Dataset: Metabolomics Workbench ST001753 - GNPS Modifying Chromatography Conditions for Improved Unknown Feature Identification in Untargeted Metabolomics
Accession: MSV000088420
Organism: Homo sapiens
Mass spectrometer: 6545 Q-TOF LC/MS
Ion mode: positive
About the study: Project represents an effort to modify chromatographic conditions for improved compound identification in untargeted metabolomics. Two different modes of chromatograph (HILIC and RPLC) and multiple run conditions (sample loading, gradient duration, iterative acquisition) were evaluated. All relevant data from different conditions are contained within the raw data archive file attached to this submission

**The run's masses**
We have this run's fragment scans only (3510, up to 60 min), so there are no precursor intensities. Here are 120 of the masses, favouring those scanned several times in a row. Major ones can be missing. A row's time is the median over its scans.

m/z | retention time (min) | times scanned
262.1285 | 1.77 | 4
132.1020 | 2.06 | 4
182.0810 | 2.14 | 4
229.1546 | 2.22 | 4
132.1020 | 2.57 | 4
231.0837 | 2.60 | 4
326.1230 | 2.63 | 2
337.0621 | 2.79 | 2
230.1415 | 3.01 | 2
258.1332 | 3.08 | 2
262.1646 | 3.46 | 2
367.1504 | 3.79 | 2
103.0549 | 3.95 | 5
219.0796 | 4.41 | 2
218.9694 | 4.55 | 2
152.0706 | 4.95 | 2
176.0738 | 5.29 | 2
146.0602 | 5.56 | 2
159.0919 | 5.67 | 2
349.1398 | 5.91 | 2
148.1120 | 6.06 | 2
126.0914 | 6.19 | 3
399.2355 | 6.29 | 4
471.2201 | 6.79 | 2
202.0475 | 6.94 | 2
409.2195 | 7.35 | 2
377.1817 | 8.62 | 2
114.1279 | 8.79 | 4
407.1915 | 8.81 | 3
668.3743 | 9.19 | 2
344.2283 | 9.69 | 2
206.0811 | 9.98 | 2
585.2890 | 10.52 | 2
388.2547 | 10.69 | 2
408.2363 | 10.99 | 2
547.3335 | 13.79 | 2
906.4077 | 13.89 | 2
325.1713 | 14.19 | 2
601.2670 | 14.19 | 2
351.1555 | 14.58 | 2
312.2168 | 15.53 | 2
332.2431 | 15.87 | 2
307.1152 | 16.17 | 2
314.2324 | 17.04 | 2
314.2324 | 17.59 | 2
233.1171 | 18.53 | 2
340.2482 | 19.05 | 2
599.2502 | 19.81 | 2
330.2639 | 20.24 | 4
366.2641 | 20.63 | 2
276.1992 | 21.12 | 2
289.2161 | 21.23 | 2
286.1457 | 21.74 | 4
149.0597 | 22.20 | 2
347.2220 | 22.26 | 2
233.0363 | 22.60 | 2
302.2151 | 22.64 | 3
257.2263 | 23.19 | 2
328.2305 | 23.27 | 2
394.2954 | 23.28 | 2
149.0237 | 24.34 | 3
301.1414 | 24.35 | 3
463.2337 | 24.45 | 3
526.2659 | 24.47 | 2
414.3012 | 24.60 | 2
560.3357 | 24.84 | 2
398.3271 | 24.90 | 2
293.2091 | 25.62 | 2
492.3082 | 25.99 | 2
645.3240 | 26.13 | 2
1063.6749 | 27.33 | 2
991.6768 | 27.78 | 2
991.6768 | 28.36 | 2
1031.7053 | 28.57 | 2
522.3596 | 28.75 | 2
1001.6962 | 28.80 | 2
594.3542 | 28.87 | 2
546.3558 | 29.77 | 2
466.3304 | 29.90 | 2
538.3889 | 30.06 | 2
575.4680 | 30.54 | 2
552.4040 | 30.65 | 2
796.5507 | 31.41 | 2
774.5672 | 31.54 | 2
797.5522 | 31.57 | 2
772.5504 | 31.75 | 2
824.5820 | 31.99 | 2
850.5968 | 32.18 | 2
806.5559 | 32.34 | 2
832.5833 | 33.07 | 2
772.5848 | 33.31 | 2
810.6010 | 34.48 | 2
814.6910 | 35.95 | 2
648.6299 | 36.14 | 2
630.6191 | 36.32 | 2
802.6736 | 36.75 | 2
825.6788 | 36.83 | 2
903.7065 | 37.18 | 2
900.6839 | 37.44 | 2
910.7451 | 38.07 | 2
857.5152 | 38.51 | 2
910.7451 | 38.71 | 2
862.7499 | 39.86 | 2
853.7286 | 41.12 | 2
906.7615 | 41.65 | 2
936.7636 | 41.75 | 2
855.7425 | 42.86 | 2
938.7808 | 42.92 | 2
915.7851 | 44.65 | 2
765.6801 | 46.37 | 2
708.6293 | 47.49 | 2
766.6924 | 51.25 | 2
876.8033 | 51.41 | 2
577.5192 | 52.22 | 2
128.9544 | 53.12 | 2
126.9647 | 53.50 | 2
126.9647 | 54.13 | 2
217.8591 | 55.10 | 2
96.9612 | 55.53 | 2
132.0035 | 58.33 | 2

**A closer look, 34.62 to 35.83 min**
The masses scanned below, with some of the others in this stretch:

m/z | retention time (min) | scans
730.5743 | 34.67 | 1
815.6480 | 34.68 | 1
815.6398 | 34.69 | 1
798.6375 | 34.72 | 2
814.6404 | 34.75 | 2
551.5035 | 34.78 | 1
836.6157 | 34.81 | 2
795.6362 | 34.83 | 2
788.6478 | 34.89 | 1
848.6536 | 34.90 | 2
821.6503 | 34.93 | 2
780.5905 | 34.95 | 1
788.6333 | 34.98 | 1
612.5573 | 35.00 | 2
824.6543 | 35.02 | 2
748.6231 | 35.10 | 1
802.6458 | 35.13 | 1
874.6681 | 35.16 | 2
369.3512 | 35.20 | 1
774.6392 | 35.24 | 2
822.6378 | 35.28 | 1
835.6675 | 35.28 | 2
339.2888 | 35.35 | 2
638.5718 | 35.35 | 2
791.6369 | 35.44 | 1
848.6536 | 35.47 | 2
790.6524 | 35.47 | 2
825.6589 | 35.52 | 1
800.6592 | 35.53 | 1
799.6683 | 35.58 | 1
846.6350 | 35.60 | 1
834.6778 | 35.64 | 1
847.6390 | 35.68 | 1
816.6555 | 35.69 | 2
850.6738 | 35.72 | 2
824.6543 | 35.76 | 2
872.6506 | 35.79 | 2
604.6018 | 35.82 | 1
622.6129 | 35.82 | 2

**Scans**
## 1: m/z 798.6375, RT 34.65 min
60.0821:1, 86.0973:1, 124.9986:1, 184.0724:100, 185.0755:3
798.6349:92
ether phosphatidylcholine; PC O-38:3; C46H88NO7P; [M+H]+. Only the total of carbons and double bonds is known.
Fragment ions:
- 798.6349 C46H89NO7P+ precursor
- 184.0724 C5H15NO4P+

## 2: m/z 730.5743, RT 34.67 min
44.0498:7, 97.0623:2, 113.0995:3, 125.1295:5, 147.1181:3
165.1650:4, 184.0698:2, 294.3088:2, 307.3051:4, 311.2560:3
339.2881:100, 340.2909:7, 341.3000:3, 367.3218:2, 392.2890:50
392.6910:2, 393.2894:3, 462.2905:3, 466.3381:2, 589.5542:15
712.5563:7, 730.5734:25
Ion formula C41H81NO7P+; adduct and structure open. Class: Glycerophospholipids.
Fragment ions:
- 730.5734 C41H81NO7P+ precursor
- 589.5542 C39H73O3+
- 392.2890 C24H40O4+•
- 339.2881 C21H39O3+
- 44.0498 C2H6N+

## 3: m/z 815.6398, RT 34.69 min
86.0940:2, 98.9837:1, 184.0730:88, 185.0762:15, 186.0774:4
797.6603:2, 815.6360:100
Tentative composition C47H89N2NaO5P+. This ion alone may not settle the call.

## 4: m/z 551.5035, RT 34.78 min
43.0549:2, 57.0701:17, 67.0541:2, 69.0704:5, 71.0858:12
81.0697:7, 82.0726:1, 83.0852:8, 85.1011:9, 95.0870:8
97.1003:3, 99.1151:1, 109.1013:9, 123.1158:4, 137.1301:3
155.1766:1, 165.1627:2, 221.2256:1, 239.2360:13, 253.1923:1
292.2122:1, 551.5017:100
Tentative composition C35H67O4+.
Fragment ions:
- 551.5017 C35H67O4+ precursor
- 239.2360 C16H31O+
- 221.2256 C16H29+
- 165.1627 C12H21+
- 123.1158 C9H15+
- 109.1013 C8H13+
- 97.1003 C7H13+
- 85.1011 C6H13+
- 83.0852 C6H11+
- 81.0697 C6H9+
- 71.0858 C5H11+
- 69.0704 C5H9+
- 67.0541 C5H7+
- 57.0701 C4H9+
- 43.0549 C3H7+

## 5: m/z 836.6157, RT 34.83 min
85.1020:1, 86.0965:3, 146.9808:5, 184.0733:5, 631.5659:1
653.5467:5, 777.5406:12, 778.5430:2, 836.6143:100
Tentative composition C46H88NNaO8P+.
Fragment ions:
- 836.6143 C46H88NNaO8P+ precursor
- 777.5406 C43H79NaO8P+ loss of C3H9N
- 146.9808 C2H5NaO4P+
- 86.0965 C5H12N+
- 85.1020 C6H13+

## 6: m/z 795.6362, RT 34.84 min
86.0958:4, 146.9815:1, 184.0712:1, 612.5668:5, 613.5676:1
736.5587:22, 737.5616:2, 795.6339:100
Ion C44H89N2NaO6P+, likely [M+Na]+ of C44H89N2O6P; structure open. Class: Sphingolipids.
Fragment ions:
- 795.6339 C44H89N2NaO6P+ precursor
- 736.5587 C41H80NNaO6P+ loss of C3H9N
- 146.9815 C2H5NaO4P+
- 86.0958 C5H12N+

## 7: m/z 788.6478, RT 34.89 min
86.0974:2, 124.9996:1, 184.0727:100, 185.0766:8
Ion C45H91NO7P+, likely [M+H]+ of C45H90NO7P; structure open. Class: Glycerophospholipids.
Fragment ions:
- 184.0727 C5H15NO4P+

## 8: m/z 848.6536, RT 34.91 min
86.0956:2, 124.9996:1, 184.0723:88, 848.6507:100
Ion C50H91NO7P+, likely [M+H]+ of C50H90NO7P; structure open. Class: Glycerophospholipids.
Fragment ions:
- 848.6507 C50H91NO7P+ precursor
- 184.0723 C5H15NO4P+

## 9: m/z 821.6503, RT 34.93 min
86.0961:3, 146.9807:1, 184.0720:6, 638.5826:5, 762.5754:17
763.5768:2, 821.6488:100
Ion C46H91N2NaO6P+, likely [M+Na]+ of C46H91N2O6P; structure open.
Fragment ions:
- 821.6488 C46H91N2NaO6P+ precursor
- 762.5754 C43H82NNaO6P+ loss of C3H9N
- 86.0961 C5H12N+

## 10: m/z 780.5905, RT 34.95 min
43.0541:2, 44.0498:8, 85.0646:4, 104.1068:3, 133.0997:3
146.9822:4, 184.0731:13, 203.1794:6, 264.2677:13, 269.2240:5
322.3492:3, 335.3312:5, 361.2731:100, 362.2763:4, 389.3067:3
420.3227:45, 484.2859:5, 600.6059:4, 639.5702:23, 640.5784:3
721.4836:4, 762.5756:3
Ion formula C45H83NO7P+; adduct and structure open. Class: Glycerophospholipids.
Fragment ions:
- 639.5702 C43H75O3+
- 361.2731 C23H37O3+
- 335.3312 C23H43O+
- 264.2677 C18H34N+
- 203.1794 C15H23+
- 184.0731 C5H15NO4P+
- 44.0498 C2H6N+

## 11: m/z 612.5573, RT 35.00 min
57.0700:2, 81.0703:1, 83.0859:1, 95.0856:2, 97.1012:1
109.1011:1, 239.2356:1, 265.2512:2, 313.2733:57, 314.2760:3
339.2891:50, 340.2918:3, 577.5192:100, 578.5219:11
The fragments point to diacylglycerol: DG 16:0_18:1, C37H70O5, [M+NH4]+.
Fragment ions:
- 577.5192 C37H69O4+ loss of H2O + NH3
- 339.2891 C21H39O3+
- 313.2733 C19H37O3+

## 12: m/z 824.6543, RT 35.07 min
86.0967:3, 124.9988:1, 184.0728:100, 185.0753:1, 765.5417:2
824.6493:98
ether phosphatidylcholine; PC O-40:4; C48H90NO7P; [M+H]+.
Fragment ions:
- 824.6493 C48H91NO7P+ precursor
- 184.0728 C5H15NO4P+

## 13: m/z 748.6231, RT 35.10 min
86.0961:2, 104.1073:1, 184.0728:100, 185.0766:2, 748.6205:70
Lipid PC O-34:0 (C42H86NO7P, [M+H]+); chains and positions are not fixed.
Fragment ions:
- 748.6205 C42H87NO7P+ precursor
- 184.0728 C5H15NO4P+

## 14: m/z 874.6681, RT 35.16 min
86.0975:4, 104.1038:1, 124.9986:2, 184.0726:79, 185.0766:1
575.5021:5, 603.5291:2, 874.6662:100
ether phosphatidylcholine; PC O-44:7; C52H92NO7P; [M+H]+. Only the total of carbons and double bonds is known.
Fragment ions:
- 874.6662 C52H93NO7P+ precursor
- 575.5021 C37H67O4+
- 184.0726 C5H15NO4P+

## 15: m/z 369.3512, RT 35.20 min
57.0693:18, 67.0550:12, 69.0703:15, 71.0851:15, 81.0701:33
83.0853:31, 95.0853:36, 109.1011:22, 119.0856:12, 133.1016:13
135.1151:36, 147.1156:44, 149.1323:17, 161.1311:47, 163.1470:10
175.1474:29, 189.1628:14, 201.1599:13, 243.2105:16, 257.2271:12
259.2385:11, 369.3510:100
[M+H-2H2O]+ of C27H48O2; a weak lead is 5-beta-cholestan-3-beta,6-beta-diol, CC(C)CCCC(C)C1CCC2C3CC(O)C4CC(O)CCC4(C)C3CCC12C or something close to it. Class: Steroids and steroid derivatives.
Fragment ions:
- 369.3510 C27H45+ precursor
- 257.2271 C19H29+
- 243.2105 C18H27+
- 189.1628 C14H21+
- 175.1474 C13H19+
- 163.1470 C12H19+
- 161.1311 C12H17+
- 149.1323 C11H17+
- 147.1156 C11H15+
- 133.1016 C10H13+
- 119.0856 C9H11+
- 109.1011 C8H13+
- 95.0853 C7H11+
- 83.0853 C6H11+
- 81.0701 C6H9+
- 71.0851 C5H11+
- 69.0703 C5H9+
- 67.0550 C5H7+
- 57.0693 C4H9+

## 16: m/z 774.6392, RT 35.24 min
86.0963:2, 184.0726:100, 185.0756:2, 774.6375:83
Ion C44H89NO7P+, likely [M+H]+ of C44H88NO7P; structure open. Class: Glycerophospholipids.
Fragment ions:
- 774.6375 C44H89NO7P+ precursor
- 184.0726 C5H15NO4P+

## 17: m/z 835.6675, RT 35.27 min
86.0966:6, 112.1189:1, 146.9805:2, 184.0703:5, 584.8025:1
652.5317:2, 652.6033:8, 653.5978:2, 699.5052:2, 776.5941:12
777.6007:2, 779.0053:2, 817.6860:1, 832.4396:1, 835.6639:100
Lipid SM 42:2;O2 (C47H93N2O6P, [M+Na]+); chains and positions are not fixed.
Fragment ions:
- 835.6639 C47H93N2NaO6P+ precursor
- 776.5941 C44H84NNaO6P+ loss of C3H9N
- 86.0966 C5H12N+

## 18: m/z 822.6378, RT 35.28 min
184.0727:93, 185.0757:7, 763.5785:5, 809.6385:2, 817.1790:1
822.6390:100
Level 3: PC O-40:5 | C48H88NO7P | [M+H]+.
Fragment ions:
- 822.6390 C48H89NO7P+ precursor
- 184.0727 C5H15NO4P+

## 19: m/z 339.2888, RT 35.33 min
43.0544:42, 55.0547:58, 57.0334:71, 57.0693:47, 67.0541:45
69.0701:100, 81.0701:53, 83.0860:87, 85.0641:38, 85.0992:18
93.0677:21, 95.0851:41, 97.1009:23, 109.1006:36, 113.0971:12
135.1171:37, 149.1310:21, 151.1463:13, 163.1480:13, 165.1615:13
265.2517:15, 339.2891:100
Ion formula C21H39O3+; adduct and structure open. May be an in-source fragment.
Fragment ions:
- 339.2891 C21H39O3+ precursor
- 265.2517 C18H33O+ loss of C3H6O2
- 163.1480 C12H19+
- 135.1171 C10H15+
- 109.1006 C8H13+
- 97.1009 C7H13+
- 95.0851 C7H11+
- 85.0641 C5H9O+
- 83.0860 C6H11+
- 81.0701 C6H9+
- 69.0701 C5H9+
- 67.0541 C5H7+
- 57.0693 C4H9+
- 57.0334 C3H5O+
- 55.0547 C4H7+
- 43.0544 C3H7+

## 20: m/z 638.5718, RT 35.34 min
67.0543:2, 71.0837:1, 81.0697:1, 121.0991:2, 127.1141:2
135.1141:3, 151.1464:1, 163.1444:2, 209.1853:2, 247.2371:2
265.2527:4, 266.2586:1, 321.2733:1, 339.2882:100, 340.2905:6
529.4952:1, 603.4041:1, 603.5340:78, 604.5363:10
diacylglycerol; DG 18:1_18:1; C39H72O5; [M+NH4]+. Double-bond positions are not determined.
Fragment ions:
- 603.5340 C39H71O4+ loss of H2O + NH3
- 339.2882 C21H39O3+
- 265.2527 C18H33O+

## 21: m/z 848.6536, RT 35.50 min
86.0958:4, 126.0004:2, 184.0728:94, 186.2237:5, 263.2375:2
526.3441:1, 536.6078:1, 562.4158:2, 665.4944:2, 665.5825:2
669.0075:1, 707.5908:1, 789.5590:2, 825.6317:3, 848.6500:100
Lipid: PC O-42:6 (C50H90NO7P, [M+H]+).
Fragment ions:
- 848.6500 C50H91NO7P+ precursor
- 184.0728 C5H15NO4P+

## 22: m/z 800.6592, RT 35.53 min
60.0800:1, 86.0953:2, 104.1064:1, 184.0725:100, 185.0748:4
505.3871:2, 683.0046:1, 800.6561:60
Ion C46H91NO7P+, likely [M+H]+ of C46H90NO7P; structure open.
Fragment ions:
- 800.6561 C46H91NO7P+ precursor
- 184.0725 C5H15NO4P+

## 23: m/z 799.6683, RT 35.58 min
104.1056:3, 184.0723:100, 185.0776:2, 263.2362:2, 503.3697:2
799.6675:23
SM 41:2;O2, C46H91N2O6P, [M+H]+; sphingomyelin by its class-specific fragments.
Fragment ions:
- 799.6675 C46H92N2O6P+ precursor
- 184.0723 C5H15NO4P+

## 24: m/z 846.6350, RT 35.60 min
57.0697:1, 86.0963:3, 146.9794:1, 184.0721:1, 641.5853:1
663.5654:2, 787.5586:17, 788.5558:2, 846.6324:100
Ion C48H90NNaO7P+, likely [M+Na]+ of C48H90NO7P; structure open.
Fragment ions:
- 846.6324 C48H90NNaO7P+ precursor
- 788.5558 C44H80NNaO7P+ loss of C4H10
- 787.5586 C45H81NaO7P+ loss of C3H9N
- 86.0963 C5H12N+

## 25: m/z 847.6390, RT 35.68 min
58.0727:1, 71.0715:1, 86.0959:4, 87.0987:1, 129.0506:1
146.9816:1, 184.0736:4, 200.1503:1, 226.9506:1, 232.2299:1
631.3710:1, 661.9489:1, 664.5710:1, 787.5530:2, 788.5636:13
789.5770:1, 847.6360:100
Likely the lipid PC O-40:4 (C48H90NO7P, [M+Na]+). The selected precursor is its M+1 isotope peak.

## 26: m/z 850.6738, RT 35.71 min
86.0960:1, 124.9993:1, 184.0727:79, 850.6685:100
Ion C50H93NO7P+, likely [M+H]+ of C50H92NO7P; structure open.
Fragment ions:
- 850.6685 C50H93NO7P+ precursor
- 184.0727 C5H15NO4P+

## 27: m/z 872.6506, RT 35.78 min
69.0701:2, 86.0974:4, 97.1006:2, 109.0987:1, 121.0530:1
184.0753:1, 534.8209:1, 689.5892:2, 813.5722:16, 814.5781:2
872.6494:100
Elutes with scan 26, and the two masses fit one molecule, C50H92NO7P, as [M+H]+ there and [M+Na]+ here. Likely the lipid PC O-42:5 (C50H92NO7P, [M+Na]+). This ion alone may not settle the call.
Fragment ions:
- 872.6494 C50H92NNaO7P+ precursor
- 813.5722 C47H83NaO7P+ loss of C3H9N
- 689.5892 C47H77O3+
- 184.0753 C12H10NO+
- 97.1006 C7H13+
- 69.0701 C5H9+

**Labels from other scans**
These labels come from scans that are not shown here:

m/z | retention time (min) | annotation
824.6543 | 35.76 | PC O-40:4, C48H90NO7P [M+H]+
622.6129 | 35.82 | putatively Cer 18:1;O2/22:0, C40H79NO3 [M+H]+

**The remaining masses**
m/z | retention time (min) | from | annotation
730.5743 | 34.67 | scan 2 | C41H81NO7P+
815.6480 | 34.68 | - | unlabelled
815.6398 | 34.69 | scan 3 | tentatively C47H89N2NaO5P+
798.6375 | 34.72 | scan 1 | PC O-38:3, C46H88NO7P [M+H]+
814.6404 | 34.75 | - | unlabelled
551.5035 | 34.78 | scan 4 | tentatively C35H67O4+
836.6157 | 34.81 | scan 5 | tentatively C46H88NNaO8P+
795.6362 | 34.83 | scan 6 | probably C44H89N2O6P [M+Na]+
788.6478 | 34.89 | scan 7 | probably C45H90NO7P [M+H]+
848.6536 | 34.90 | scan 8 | probably C50H90NO7P [M+H]+
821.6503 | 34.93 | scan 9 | probably C46H91N2O6P [M+Na]+
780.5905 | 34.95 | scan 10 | C45H83NO7P+
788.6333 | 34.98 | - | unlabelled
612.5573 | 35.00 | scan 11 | DG 16:0_18:1, C37H70O5 [M+NH4]+
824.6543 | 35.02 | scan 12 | PC O-40:4, C48H90NO7P [M+H]+
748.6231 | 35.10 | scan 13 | PC O-34:0, C42H86NO7P [M+H]+
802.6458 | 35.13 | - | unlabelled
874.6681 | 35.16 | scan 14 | PC O-44:7, C52H92NO7P [M+H]+
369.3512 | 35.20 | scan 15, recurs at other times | tentatively 5-beta-cholestan-3-beta,6-beta-diol or an isomer, C27H48O2 [M+H-2H2O]+ (perhaps background, or a peak's tail)
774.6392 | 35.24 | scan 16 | probably C44H88NO7P [M+H]+
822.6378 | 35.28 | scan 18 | PC O-40:5, C48H88NO7P [M+H]+
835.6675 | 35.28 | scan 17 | SM 42:2;O2, C47H93N2O6P [M+Na]+
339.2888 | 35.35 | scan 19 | C21H39O3+
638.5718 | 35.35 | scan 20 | DG 18:1_18:1, C39H72O5 [M+NH4]+
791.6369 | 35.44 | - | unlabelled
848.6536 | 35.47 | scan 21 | PC O-42:6, C50H90NO7P [M+H]+
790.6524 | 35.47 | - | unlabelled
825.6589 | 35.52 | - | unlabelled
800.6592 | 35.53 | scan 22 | probably C46H90NO7P [M+H]+
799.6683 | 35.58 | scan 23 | SM 41:2;O2, C46H91N2O6P [M+H]+
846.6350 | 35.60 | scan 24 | probably C48H90NO7P [M+Na]+
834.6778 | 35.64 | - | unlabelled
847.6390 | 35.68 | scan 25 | perhaps an isotope peak of C48H90NNaO7P+
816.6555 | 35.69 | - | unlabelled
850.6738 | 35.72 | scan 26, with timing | probably [M+H]+ of the molecule that gives 872.6506 (likely PC O-42:5)
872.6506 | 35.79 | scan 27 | likely PC O-42:5, C50H92NO7P [M+Na]+
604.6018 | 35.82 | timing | probably [M+H-H2O]+ of the molecule that gives 622.6129 (putatively Cer 18:1;O2/22:0)

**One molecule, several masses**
- At 35.79 min, 2 masses probably come from one molecule, likely PC O-42:5 (C50H92NO7P): 872.6506 [M+Na]+ and 850.6738 [M+H]+.
- At 35.82 min, 2 masses probably come from one molecule, putatively Cer 18:1;O2/22:0 (C40H79NO3): 622.6129 [M+H]+ and 604.6018 [M+H-H2O]+.